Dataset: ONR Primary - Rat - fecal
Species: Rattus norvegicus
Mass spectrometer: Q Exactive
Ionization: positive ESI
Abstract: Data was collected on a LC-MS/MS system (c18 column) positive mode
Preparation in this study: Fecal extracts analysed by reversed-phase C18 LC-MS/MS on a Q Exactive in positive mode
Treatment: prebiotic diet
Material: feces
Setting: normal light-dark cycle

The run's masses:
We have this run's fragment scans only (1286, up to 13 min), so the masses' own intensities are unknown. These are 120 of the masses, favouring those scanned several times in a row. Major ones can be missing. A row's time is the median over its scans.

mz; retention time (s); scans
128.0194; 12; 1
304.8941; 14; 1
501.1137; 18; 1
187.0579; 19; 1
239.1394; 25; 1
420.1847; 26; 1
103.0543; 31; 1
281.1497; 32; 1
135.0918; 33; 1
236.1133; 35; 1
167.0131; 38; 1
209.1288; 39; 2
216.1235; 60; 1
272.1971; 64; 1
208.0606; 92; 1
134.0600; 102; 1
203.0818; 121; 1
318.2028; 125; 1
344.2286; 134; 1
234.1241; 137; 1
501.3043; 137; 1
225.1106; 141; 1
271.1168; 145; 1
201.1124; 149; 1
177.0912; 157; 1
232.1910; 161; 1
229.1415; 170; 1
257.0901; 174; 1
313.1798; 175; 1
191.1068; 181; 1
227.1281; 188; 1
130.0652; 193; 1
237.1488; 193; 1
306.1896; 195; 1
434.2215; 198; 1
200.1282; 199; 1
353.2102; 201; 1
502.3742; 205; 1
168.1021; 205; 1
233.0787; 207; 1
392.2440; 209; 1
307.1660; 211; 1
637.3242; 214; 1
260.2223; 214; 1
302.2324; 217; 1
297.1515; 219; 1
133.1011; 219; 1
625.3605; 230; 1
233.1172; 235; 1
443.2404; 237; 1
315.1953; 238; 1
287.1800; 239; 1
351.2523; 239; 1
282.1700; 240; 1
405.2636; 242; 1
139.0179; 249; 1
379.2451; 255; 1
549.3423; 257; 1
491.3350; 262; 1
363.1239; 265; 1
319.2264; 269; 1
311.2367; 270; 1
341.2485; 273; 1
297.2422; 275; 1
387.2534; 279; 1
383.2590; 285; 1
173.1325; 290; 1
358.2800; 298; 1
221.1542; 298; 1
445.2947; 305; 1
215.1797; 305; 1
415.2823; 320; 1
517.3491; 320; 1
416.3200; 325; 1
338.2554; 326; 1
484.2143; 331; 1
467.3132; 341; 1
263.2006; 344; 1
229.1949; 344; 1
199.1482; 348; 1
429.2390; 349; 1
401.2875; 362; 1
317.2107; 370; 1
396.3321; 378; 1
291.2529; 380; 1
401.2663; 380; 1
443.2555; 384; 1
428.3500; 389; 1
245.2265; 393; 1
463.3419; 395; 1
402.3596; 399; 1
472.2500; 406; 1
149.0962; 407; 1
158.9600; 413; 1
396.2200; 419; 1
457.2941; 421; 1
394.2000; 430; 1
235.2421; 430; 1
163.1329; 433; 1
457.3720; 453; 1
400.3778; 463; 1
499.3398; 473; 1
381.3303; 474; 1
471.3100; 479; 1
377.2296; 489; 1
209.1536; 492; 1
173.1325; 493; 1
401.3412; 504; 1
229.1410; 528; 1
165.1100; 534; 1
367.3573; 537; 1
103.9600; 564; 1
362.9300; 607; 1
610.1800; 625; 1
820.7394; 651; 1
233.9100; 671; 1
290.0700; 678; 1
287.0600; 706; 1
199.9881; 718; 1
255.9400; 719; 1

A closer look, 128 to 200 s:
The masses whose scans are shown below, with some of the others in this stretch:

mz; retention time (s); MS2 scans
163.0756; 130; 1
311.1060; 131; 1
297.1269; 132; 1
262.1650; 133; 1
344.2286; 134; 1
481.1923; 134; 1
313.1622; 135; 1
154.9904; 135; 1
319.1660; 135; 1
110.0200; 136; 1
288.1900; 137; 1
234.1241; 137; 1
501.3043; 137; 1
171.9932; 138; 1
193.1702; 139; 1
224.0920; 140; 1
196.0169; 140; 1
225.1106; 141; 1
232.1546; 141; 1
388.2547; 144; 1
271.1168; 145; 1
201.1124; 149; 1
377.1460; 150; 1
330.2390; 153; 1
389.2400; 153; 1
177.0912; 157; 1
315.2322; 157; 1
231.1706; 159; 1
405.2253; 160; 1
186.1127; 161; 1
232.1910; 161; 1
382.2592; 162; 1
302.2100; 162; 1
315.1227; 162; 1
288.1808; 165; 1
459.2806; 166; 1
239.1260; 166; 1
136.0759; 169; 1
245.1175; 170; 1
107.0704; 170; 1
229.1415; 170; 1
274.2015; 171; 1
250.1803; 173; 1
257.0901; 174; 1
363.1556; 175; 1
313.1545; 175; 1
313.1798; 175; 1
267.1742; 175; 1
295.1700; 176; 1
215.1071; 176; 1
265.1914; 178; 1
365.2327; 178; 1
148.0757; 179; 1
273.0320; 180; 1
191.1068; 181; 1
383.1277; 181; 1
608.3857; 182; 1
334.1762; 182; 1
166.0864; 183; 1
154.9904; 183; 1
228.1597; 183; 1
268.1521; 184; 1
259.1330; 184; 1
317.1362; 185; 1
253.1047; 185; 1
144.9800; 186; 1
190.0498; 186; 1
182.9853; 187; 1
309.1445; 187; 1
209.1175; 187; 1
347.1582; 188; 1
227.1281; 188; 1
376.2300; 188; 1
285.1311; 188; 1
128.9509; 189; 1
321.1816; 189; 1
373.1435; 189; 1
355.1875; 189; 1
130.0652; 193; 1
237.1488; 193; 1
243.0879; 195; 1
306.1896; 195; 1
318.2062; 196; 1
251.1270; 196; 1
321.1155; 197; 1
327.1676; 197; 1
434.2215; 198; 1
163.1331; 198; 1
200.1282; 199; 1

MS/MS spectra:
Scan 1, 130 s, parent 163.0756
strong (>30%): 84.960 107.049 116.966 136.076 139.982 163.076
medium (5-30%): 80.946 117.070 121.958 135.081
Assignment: Ion formula C10H11O2+; adduct and structure open. Some main peaks are unassigned, so the spectrum may be mixed.

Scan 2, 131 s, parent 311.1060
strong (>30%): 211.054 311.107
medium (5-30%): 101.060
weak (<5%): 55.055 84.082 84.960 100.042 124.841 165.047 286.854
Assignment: Precursor loses C6H10O4 to 165.047. By mass alone: 101.060 C5H9O2+, 55.055 C4H7+. Ranked ion formulas (unconfirmed): C22H15O2+, score 0.20. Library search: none.

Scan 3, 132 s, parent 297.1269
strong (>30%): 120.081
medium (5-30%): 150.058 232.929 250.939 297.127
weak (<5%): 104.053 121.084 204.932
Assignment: H-Phe-Met-OH, C14H20N2O3S, [M+H]+, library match (level 2). SMILES CSCCC(NC(=O)C(N)Cc1ccccc1)C(=O)O.
Fragment ions:
- 104.053 = C4H10NS+ (loss of C10H11NO3)
- 120.081 = C8H10N+ phenylalanine immonium
- 150.058 = C5H12NO2S+ (*NC(CCSC)C(=O)O)
- 297.127 = C14H21N2O3S+ (precursor)

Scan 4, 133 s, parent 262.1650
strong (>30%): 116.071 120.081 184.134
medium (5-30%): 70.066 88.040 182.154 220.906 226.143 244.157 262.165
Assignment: C12H24NO5+; most likely C12H23NO5 as [M+H]+. No structure assigned. Confidence 0.98.
Fragment ions:
- 70.066 = C4H8N+ (loss of C8H16O5)
- 88.040 = C3H6NO2+ (loss of C9H18O3)
- 116.071 = C5H10NO2+ (loss of C7H14O3)
- 120.081 = C8H10N+
- 182.154 = C11H20NO+ (loss of CH4O4)
- 184.134 = C10H18NO2+ (loss of C2H6O3)
- 262.165 = C12H24NO5+ (precursor)

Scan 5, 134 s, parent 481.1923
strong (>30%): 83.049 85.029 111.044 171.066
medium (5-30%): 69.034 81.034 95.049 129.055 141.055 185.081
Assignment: Precursor ion composition C20H33O13+; no structure assigned.
Fragment ions:
- 69.034 = C4H5O+
- 81.034 = C5H5O+
- 83.049 = C5H7O+
- 85.029 = C4H5O2+
- 95.049 = C6H7O+
- 111.044 = C6H7O2+
- 129.055 = C6H9O3+
- 141.055 = C7H9O3+
- 171.066 = C8H11O4+
- 185.081 = C9H13O4+

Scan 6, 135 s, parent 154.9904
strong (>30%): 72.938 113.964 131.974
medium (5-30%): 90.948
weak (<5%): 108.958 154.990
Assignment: Reads as inorganic or metal-containing ion. Confidence 0.80.

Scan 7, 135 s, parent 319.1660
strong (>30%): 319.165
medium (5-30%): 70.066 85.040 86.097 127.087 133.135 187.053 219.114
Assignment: Tentative composition C17H23N2O4+. The call may need more than this one scan. Confidence 0.64.
Fragment ions:
- 70.066 = C4H8N+
- 85.040 = C3H5N2O+
- 86.097 = C5H12N+
- 127.087 = C6H11N2O+ (loss of C11H12O3)
- 133.135 = C6H17N2O+ (loss of C11H6O3)
- 319.165 = C17H23N2O4+ (precursor)

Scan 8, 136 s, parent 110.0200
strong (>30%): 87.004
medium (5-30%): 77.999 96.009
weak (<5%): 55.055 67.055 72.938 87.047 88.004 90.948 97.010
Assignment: Reads as inorganic or metal-containing ion. This scan alone may not settle the call. Confidence 0.90.

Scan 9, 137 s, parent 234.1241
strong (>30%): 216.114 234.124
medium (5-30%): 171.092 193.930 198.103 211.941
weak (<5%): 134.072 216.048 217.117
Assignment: Tentative composition C12H16N3O2+. Confidence 0.62.
Fragment ions:
- 171.092 = C11H11N2+ (loss of CH5NO2)
- 198.103 = C12H12N3+ (loss of 2 H2O)
- 216.114 = C12H14N3O+ (loss of H2O)
- 234.124 = C12H16N3O2+ (precursor)

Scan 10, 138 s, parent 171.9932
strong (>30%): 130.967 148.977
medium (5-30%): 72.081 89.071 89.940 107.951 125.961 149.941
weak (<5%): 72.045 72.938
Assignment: Reads as inorganic or metal-containing ion. Confidence 0.80.

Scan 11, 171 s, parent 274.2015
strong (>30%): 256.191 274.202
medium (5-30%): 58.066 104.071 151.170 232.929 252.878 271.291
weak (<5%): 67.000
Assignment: Ion formula C14H28NO4+; adduct and structure open. Confidence 0.99.
Fragment ions:
- 58.066 = C3H8N+
- 104.071 = C4H10NO2+ (loss of C10H18O2)
- 256.191 = C14H26NO3+ (loss of H2O)
- 274.202 = C14H28NO4+ (precursor)

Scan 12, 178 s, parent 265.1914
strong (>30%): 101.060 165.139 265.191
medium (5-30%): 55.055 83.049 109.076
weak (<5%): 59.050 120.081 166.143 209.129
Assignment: Tentative composition C15H25N2O2+. Confidence 0.63.
Fragment ions:
- 55.055 = C4H7+
- 59.050 = C3H7O+
- 83.049 = C5H7O+ (loss of C10H18N2O)
- 101.060 = C5H9O2+ (loss of C10H16N2)
- 109.076 = C6H9N2+ (loss of C9H16O2)
- 120.081 = C8H10N+ (loss of C7H15NO2)
- 165.139 = C10H17N2+ (loss of C5H8O2)
- 209.129 = C11H17N2O2+ (loss of C4H8)
- 265.191 = C15H25N2O2+ (precursor)

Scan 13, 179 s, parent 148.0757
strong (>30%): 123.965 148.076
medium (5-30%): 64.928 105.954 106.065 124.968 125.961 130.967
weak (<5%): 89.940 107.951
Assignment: Ion formula C9H10NO+; adduct and structure open. Some main peaks are unassigned, so the spectrum may be mixed.

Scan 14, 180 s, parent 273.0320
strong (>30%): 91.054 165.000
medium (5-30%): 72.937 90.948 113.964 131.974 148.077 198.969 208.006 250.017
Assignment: Likely iron adduct ion: FeC12H13N2O2+. Confidence 0.80.

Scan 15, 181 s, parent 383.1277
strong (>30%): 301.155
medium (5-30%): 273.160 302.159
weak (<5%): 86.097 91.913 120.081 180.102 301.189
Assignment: Ranked ion formulas (unconfirmed): C17H23N2O6S+, score 0.33. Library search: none.

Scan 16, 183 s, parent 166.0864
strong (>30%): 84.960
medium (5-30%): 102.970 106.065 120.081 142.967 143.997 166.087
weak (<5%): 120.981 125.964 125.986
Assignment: Ion formula C9H12NO2+; adduct and structure open. Some main peaks are unassigned, so the spectrum may be mixed.

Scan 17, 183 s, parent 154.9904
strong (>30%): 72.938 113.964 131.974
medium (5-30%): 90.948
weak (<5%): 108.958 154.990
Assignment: Reads as inorganic or metal-containing ion. Confidence 0.80.

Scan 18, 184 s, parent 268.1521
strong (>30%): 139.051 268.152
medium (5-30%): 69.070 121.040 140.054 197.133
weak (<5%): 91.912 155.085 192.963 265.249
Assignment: Ion formula C12H23NNaO4+; adduct and structure open. Another ion of the same compound would help confirm this.

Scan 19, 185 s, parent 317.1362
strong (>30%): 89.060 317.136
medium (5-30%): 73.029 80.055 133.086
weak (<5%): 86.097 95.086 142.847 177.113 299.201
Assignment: Tentative composition C16H22NaO5+. This scan alone may not settle the call. Confidence 0.73.
Fragment ions:
- 73.029 = C3H5O2+
- 89.060 = C4H9O2+
- 95.086 = C7H11+
- 133.086 = C6H13O3+ (loss of C10H9NaO2)
- 177.113 = C8H17O4+ (loss of C8H5NaO)
- 317.136 = C16H22NaO5+ (precursor)

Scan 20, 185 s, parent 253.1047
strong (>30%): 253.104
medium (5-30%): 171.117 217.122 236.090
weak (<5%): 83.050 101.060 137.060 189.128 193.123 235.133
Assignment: Tentative composition C11H18NaO5+. Another ion of the same compound would help confirm this.

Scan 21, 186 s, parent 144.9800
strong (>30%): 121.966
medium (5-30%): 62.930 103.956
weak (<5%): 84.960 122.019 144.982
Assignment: Reads as inorganic or metal-containing ion. Confidence 0.80.

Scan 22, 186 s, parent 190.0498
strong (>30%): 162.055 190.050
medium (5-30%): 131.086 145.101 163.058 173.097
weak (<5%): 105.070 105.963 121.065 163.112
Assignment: Tentatively Kynurenic acid, O=C(O)c1cc(=O)c2ccccc2[nH]1 or a related isomer (C10H7NO3, [M+H]+). Confidence 0.53.
Fragment ions:
- 162.055 = C9H8NO2+ (loss of CO)
- 190.050 = C10H8NO3+ (precursor)
Possible structures for C10H7NO3 [M+H]+ (probability):
- Kynurenic acid, O=C(O)c1cc(=O)c2ccccc2[nH]1 0.26
- 8-hydroxy-2-quinolinecarboxylic acid, O=C(O)c1ccc2cccc(O)c2n1 0.05
- not listed 0.69

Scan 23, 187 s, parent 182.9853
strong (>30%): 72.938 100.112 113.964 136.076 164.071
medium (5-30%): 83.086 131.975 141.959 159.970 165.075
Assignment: Likely iron adduct ion: FeC5H7N2O2+. This scan alone may not settle the call. Confidence 0.92.

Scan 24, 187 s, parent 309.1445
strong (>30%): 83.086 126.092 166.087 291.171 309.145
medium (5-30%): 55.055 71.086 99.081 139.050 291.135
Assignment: Tentative composition C15H21N2O5+. This scan alone may not settle the call. Confidence 0.71.
Fragment ions:
- 55.055 = C4H7+
- 71.086 = C5H11+
- 83.086 = C6H11+
- 99.081 = C6H11O+
- 126.092 = C7H12NO+ (loss of C8H9NO4)
- 139.050 = C6H7N2O2+ (loss of C9H14O3)
- 166.087 = C9H12NO2+ (loss of C6H9NO3)
- 291.135 = C15H19N2O4+ (loss of H2O)
- 309.145 = C15H21N2O5+ (precursor)

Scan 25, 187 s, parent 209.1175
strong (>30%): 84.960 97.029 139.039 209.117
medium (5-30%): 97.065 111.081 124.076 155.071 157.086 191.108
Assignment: Ion formula C12H17O3+; adduct and structure open. Confidence 1.00.
Fragment ions:
- 97.029 = C5H5O2+ (loss of C7H12O)
- 97.065 = C6H9O+ (loss of C6H8O2)
- 111.081 = C7H11O+ (loss of C5H6O2)
- 139.039 = C7H7O3+ (loss of C5H10)
- 155.071 = C8H11O3+ (loss of C4H6)
- 157.086 = C8H13O3+ (loss of C4H4)
- 191.108 = C12H15O2+ (loss of H2O)
- 209.117 = C12H17O3+ (precursor)

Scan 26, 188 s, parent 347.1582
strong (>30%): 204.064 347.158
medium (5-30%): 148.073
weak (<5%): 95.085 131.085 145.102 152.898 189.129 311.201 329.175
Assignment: Tentative composition C16H24N2NaO5+. This scan alone may not settle the call. Confidence 0.72.
Fragment ions:
- 95.085 = C7H11+
- 131.085 = C10H11+
- 145.102 = C11H13+
- 148.073 = C7H11NNaO+ (loss of C9H13NO4)
- 189.129 = C13H17O+ (loss of C3H7N2NaO4)
- 204.064 = C9H11NNaO3+ (loss of C7H13NO2)
- 347.158 = C16H24N2NaO5+ (precursor)

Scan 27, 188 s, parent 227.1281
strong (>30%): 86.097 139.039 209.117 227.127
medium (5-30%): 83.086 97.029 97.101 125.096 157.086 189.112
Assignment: Precursor loses H2O to 209.117. By mass alone: 157.086 C8H13O3+, 139.039 C7H7O3+, 125.096 C8H13O+, 97.101 C7H13+, 97.029 C5H5O2+, 86.097 C5H12N+, 83.086 C6H11+. Often a marker: 86.097 (leucine or isoleucine immonium); isomers are possible. No formula scored well. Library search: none.

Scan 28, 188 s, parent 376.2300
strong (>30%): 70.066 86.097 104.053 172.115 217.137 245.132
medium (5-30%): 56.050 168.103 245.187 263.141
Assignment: By mass alone: 168.103 C9H14NO2+, 86.097 C5H12N+, 70.066 C4H8N+, 56.050 C3H6N+. Often a marker: 86.097 (leucine or isoleucine immonium), 70.066 (proline immonium); isomers are possible. No formula scored well. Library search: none.

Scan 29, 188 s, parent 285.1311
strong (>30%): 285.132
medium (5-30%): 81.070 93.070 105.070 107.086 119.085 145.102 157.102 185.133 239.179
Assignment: Tentative composition C18H21OS+. Confidence 0.54.
Fragment ions:
- 81.070 = C6H9+
- 93.070 = C7H9+ (loss of C11H12OS)
- 105.070 = C8H9+ (loss of C10H12OS)
- 107.086 = C8H11+ (loss of C10H10OS)
- 119.085 = C9H11+ (loss of C9H10OS)
- 145.102 = C11H13+ (loss of C7H8OS)
- 157.102 = C12H13+ (loss of C6H8OS)
- 185.133 = C14H17+ (loss of C4H4OS)
- 285.132 = C18H21OS+ (precursor)
Possible structures for C18H20OS [M+H]+ (probability):
- CCC1=CC(CSc2ccccc2)=CCC=C1C(C)=O 0.10
- not listed 0.90

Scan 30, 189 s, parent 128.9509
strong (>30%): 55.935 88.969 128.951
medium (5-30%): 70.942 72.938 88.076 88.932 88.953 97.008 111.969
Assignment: Reads as inorganic or metal-containing ion. Confidence 0.80.

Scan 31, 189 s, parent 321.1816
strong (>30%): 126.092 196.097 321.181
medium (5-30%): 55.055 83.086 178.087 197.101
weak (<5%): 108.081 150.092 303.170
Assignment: Tentative composition C17H25N2O4+. Confidence 0.81.
Fragment ions:
- 55.055 = C4H7+
- 83.086 = C6H11+
- 108.081 = C7H10N+
- 126.092 = C7H12NO+ (loss of C10H13NO3)
- 178.087 = C10H12NO2+ (loss of C7H13NO2)
- 196.097 = C10H14NO3+ (loss of C7H11NO)
- 321.181 = C17H25N2O4+ (precursor)

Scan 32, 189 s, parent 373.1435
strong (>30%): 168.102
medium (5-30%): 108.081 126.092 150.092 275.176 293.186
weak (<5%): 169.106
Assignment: Precursor loses SO3 to 293.186. By mass alone: 150.092 C9H12NO+, 126.092 C7H12NO+, 108.081 C7H10N+. Ranked ion formulas (unconfirmed): C16H25N2O6S+, score 0.33. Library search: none.

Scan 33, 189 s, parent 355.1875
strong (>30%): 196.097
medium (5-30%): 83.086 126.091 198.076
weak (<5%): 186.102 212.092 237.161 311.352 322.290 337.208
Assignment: By mass alone: 126.091 C7H12NO+, 83.086 C6H11+. Ranked ion formulas (unconfirmed): C17H27N2O6+, score 0.12. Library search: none.

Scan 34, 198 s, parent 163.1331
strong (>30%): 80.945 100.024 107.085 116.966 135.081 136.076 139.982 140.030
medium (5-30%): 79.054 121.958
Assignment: Tentative composition C8H19O3+. The call may need more than this one scan. Some main peaks are unassigned, so the spectrum may be mixed.

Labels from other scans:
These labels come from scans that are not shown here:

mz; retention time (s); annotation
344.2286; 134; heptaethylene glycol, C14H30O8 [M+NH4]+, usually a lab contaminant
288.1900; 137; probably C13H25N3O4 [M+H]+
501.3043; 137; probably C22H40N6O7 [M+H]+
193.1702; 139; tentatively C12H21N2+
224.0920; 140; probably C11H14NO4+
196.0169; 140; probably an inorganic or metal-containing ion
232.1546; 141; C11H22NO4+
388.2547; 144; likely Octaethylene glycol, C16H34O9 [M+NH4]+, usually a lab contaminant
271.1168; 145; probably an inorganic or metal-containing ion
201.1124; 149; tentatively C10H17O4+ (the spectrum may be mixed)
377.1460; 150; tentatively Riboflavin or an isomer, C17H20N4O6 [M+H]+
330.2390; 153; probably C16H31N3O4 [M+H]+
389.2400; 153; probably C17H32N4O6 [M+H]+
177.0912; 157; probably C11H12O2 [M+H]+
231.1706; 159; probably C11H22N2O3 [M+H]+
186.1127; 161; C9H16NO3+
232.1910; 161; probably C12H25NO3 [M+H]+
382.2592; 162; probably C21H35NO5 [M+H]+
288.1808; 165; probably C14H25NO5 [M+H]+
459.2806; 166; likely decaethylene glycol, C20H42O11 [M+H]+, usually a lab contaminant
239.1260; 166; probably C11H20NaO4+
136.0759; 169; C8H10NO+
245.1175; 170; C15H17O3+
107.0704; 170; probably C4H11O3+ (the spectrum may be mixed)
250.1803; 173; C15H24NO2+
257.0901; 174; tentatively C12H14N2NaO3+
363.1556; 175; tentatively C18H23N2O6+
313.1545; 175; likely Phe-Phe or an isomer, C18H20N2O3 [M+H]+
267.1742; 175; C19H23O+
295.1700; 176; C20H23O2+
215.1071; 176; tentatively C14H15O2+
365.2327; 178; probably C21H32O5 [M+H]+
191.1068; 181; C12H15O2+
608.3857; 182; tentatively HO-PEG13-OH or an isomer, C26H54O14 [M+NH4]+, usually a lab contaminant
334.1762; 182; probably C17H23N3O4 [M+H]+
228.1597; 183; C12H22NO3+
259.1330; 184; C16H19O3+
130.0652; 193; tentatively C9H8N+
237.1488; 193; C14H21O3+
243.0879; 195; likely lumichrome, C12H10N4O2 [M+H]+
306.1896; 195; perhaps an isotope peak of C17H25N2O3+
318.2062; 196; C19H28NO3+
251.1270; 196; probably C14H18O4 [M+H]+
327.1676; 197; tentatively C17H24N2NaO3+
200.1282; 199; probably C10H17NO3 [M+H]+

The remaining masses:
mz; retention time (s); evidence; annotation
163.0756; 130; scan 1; probably C10H11O2+ (the spectrum may be mixed)
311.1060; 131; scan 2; unlabelled
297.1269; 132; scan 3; putatively H-Phe-Met-OH, C14H20N2O3S [M+H]+
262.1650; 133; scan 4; probably C12H23NO5 [M+H]+
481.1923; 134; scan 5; C20H33O13+
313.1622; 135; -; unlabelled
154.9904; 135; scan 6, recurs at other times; probably an inorganic or metal-containing ion (perhaps background, or a peak's tail)
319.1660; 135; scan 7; tentatively C17H23N2O4+
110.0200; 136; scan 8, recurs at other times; probably an inorganic or metal-containing ion (perhaps background, or a peak's tail)
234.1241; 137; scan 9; tentatively C12H16N3O2+
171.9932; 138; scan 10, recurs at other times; probably an inorganic or metal-containing ion (perhaps background, or a peak's tail)
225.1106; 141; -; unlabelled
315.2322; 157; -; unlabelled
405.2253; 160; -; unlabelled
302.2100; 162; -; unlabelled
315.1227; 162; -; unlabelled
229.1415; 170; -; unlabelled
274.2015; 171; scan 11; C14H28NO4+
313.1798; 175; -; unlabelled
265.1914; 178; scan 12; tentatively C15H25N2O2+
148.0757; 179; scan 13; probably C9H10NO+ (the spectrum may be mixed)
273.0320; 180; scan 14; probably an iron adduct ion
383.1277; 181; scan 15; unlabelled
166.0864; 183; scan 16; probably C9H12NO2+ (the spectrum may be mixed)
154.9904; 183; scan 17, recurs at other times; probably an inorganic or metal-containing ion (perhaps background, or a peak's tail)
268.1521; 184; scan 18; probably C12H23NNaO4+
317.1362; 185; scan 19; tentatively C16H22NaO5+
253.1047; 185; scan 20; tentatively C11H18NaO5+
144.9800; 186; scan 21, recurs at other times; probably an inorganic or metal-containing ion (perhaps background, or a peak's tail)
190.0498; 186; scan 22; tentatively Kynurenic acid or an isomer, C10H7NO3 [M+H]+
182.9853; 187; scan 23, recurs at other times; probably an iron adduct ion (perhaps background, or a peak's tail)
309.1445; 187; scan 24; tentatively C15H21N2O5+
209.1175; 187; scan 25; C12H17O3+
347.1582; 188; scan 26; tentatively C16H24N2NaO5+
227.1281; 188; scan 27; unlabelled
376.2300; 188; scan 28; unlabelled
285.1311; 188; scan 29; tentatively C18H21OS+
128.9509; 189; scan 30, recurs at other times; probably an inorganic or metal-containing ion (perhaps background, or a peak's tail)
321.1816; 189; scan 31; tentatively C17H25N2O4+
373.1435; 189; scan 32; unlabelled
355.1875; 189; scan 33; unlabelled
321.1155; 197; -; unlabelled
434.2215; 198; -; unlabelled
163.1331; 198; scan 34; tentatively C8H19O3+ (the spectrum may be mixed)